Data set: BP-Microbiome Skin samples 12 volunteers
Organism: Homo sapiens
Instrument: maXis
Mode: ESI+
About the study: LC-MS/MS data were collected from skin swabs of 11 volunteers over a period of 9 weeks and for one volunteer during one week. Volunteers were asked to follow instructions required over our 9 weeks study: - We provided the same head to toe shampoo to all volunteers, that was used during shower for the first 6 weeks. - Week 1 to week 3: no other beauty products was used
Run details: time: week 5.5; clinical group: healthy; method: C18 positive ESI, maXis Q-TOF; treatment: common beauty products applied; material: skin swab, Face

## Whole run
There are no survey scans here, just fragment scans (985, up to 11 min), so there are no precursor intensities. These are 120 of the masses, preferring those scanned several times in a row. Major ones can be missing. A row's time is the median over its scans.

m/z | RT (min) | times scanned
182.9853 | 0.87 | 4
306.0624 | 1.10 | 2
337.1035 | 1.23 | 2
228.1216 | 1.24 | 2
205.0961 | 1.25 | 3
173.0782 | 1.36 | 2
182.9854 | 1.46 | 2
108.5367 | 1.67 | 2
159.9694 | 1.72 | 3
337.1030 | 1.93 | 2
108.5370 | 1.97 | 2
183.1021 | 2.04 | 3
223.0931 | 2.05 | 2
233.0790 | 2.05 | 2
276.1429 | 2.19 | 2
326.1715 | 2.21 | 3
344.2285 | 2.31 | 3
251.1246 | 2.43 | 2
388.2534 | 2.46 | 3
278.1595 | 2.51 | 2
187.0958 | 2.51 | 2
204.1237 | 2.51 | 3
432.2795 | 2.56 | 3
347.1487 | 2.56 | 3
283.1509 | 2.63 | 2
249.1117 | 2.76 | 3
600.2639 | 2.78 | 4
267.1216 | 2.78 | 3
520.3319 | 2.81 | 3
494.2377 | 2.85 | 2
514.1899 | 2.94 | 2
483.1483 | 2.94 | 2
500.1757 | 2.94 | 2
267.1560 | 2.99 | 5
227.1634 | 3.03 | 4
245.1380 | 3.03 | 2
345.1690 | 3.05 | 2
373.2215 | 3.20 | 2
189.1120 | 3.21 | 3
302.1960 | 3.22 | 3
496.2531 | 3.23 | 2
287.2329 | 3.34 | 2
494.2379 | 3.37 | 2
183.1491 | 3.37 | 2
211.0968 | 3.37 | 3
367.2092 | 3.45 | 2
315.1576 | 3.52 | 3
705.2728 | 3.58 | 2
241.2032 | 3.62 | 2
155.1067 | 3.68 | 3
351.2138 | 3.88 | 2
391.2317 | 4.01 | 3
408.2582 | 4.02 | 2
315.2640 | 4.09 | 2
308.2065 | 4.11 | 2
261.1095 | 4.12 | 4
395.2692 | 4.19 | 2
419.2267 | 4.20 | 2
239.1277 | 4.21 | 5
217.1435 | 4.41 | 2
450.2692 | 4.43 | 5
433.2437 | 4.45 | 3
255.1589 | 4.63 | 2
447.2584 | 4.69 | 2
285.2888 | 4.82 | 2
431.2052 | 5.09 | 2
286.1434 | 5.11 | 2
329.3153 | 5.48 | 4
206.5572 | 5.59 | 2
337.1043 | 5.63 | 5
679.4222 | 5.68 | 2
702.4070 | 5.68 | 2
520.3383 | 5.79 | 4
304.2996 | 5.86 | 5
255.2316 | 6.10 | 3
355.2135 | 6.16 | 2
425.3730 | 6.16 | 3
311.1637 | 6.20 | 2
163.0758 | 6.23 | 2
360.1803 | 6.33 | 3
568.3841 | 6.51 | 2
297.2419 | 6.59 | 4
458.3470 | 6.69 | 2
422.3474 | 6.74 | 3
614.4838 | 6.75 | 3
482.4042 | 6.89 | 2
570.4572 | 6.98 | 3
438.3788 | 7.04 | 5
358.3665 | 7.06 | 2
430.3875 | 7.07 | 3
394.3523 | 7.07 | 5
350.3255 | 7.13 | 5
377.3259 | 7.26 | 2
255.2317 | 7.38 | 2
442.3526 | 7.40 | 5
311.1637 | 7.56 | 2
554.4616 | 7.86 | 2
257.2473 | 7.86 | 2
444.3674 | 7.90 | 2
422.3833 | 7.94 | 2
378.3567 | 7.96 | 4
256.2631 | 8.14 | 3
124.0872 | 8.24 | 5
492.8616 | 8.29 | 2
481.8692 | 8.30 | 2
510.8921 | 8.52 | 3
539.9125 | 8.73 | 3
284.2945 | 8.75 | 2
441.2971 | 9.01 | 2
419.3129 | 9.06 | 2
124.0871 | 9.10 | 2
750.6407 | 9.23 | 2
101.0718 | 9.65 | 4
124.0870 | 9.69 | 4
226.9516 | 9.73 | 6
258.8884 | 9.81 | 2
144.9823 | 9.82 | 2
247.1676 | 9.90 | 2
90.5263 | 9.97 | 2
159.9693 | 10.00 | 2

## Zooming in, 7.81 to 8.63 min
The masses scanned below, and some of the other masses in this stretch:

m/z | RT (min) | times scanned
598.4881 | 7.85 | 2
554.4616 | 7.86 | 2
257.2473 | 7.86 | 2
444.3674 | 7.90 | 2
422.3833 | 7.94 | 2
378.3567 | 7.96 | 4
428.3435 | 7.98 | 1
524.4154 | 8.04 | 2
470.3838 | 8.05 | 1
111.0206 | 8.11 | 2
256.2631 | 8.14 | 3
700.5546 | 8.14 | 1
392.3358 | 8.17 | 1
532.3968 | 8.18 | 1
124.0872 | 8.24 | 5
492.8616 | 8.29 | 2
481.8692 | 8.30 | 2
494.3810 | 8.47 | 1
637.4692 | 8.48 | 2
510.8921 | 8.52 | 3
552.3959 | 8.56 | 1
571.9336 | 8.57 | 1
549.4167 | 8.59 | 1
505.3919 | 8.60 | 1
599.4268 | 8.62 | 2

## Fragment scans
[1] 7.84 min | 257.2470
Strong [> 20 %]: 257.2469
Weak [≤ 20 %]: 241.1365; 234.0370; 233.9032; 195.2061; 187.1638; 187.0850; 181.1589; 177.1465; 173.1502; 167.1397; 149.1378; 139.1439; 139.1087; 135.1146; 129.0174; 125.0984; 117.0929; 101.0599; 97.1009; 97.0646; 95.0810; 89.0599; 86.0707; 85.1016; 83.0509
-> Composition C16H33O2+; not identified further. Possibly formed in the source.

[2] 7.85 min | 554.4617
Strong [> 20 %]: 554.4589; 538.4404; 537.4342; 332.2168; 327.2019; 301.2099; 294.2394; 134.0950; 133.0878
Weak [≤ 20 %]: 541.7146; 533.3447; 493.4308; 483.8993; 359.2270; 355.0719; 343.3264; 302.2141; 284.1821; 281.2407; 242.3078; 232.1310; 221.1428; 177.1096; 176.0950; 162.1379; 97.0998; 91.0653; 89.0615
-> Composition C29H64NO8+; not identified further. A better scan would help confirm this.

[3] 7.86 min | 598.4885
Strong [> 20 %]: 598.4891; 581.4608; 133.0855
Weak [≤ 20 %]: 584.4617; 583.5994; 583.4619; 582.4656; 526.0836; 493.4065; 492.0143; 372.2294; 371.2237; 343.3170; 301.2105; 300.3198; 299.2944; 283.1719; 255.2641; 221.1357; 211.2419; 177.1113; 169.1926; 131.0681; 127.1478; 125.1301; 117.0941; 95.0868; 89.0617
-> Ion C31H68NO9+, likely [M+NH4]+ of C31H64O9; structure open. Confidence 0.78. Class: Organooxygen compounds.
Fragment ions:
581.4608 C31H65O9+ (NH3 lost)
211.2419 C15H31+
127.1478 C9H19+
Possible structures for C31H64O9 [M+NH4]+ (probability):
CCCCCCCCCCCCCCCOCCOCCOCCOCCOCCOCCOCCOCCO, p=51%
something else, p=49%

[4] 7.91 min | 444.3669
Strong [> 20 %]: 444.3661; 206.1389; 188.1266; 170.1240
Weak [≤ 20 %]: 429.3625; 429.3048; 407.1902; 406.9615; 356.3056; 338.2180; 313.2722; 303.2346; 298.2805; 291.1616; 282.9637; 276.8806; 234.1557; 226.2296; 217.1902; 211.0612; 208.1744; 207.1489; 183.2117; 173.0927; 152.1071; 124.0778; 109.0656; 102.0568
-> Best ion formula, uncertain: C25H50NO5+. A better scan would help confirm this. Confidence 0.77.
Fragment ions:
444.3661 precursor
313.2722 C19H37O3+ (C6H13NO2 lost)
206.1389 C9H20NO4+
188.1266 C9H18NO3+
183.2117 C13H27+
152.1071 C9H14NO+
109.0656 C7H9O+

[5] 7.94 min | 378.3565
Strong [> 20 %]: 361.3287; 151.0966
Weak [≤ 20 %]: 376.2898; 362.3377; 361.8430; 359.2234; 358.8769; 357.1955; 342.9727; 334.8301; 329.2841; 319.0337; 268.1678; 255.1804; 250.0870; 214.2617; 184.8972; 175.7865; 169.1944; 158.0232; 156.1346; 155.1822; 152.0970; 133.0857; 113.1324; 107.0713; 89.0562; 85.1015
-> Best ion formula, uncertain: C21H48NO4+. Confidence 0.66.
Fragment ions:
361.3287 C21H45O4+ (NH3 lost)
169.1944 C12H25+
151.0966 C6H15O4+
113.1324 C8H17+
107.0713 C4H11O3+
85.1015 C6H13+
Possible structures for C21H44O4 [M+NH4]+ (probability):
2-[2-(2-pentadecoxyethoxy)ethoxy]ethanol, CCCCCCCCCCCCCCCOCCOCCOCCO, p=45%
something else, p=55%

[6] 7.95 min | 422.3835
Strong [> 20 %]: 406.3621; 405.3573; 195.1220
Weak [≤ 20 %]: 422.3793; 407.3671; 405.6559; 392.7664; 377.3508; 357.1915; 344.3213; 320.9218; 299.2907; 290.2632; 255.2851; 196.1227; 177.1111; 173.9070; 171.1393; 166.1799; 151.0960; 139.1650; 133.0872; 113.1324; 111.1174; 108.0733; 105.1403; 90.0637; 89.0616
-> Tentatively 2-[2-[2-(2-pentadecoxyethoxy)ethoxy]ethoxy]ethanol, CCCCCCCCCCCCCCCOCCOCCOCCOCCO or a related isomer (C23H48O5, [M+NH4]+). Confidence 0.63.
Fragment ions:
422.3793 precursor
405.3573 C23H49O5+ (NH3 lost)
195.1220 C8H19O5+

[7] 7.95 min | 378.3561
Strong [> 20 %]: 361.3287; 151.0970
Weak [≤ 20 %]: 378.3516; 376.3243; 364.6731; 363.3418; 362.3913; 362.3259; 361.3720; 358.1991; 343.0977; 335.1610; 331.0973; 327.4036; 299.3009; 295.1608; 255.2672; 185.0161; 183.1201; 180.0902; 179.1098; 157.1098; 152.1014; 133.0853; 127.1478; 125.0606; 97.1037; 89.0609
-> Tentatively 2-[2-(2-pentadecoxyethoxy)ethoxy]ethanol, CCCCCCCCCCCCCCCOCCOCCOCCO or a related isomer (C21H44O4, [M+NH4]+). A better scan would help confirm this. Confidence 0.64.
Fragment ions:
362.3259 C20H44NO4+ (CH4 lost)
361.3287 C21H45O4+ (NH3 lost)
151.0970 C6H15O4+
127.1478 C9H19+

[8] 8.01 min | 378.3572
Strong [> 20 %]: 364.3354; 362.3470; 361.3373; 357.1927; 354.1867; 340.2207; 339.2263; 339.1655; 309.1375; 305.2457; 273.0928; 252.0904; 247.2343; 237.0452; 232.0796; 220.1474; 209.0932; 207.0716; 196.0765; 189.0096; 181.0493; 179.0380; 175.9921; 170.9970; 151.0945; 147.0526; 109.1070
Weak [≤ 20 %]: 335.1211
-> Best ion formula, uncertain: C21H48NO4+. A better scan would help confirm this. Much of the strong signal is not assigned to this ion.

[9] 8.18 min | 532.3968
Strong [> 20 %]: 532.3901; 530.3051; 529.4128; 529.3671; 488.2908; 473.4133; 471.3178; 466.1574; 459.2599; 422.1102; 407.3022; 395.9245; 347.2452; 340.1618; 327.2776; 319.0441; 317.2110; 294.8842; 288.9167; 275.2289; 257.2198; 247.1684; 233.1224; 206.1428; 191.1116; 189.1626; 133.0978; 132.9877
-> Best ion formula, uncertain: C32H54NO5+. A better scan would help confirm this. Much of the strong signal is not assigned to this ion.

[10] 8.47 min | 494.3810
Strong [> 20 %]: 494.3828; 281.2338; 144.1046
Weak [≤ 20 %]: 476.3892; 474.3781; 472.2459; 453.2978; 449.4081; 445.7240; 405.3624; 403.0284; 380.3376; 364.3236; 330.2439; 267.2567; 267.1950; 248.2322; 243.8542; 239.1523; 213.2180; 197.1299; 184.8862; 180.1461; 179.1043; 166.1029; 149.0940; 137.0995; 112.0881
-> Best ion formula, uncertain: C27H53NNaO5+. Another ion of the same compound would help confirm this.

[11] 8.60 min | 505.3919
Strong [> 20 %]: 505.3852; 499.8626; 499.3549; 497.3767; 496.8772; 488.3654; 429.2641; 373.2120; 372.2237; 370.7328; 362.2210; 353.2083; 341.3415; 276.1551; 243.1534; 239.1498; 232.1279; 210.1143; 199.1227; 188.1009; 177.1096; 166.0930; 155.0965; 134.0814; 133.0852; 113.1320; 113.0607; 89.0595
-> Mass differences fit NH3 to 488.3654. By mass alone: 134.0814 C5H12NO3+, 113.1320 C8H17+, 113.0607 C6H9O2+, 89.0595 C4H9O2+.

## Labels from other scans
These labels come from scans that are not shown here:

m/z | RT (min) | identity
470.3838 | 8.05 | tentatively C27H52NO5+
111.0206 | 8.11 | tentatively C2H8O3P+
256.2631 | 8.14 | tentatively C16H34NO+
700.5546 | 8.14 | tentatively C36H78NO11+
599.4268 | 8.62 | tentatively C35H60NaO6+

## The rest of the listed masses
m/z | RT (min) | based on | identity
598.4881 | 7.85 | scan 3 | probably C31H64O9 [M+NH4]+
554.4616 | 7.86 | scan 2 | probably C29H64NO8+
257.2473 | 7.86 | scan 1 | probably C16H33O2+
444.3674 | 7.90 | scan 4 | tentatively C25H50NO5+
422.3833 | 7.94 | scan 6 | tentatively 2-[2-[2-(2-pentadecoxyethoxy)ethoxy]ethoxy]ethanol or an isomer, C23H48O5 [M+NH4]+, usually a lab contaminant
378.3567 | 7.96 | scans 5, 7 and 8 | tentatively 2-[2-(2-pentadecoxyethoxy)ethoxy]ethanol or an isomer, C21H44O4 [M+NH4]+, usually a lab contaminant
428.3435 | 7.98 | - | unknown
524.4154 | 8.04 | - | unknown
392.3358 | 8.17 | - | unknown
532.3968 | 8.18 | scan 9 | tentatively C32H54NO5+ (the spectrum may be mixed)
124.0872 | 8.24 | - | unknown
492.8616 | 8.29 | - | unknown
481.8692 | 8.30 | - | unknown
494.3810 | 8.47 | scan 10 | tentatively C27H53NNaO5+
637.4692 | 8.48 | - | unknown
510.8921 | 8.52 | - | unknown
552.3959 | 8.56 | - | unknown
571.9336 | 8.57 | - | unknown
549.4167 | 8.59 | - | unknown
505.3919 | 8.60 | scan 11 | unknown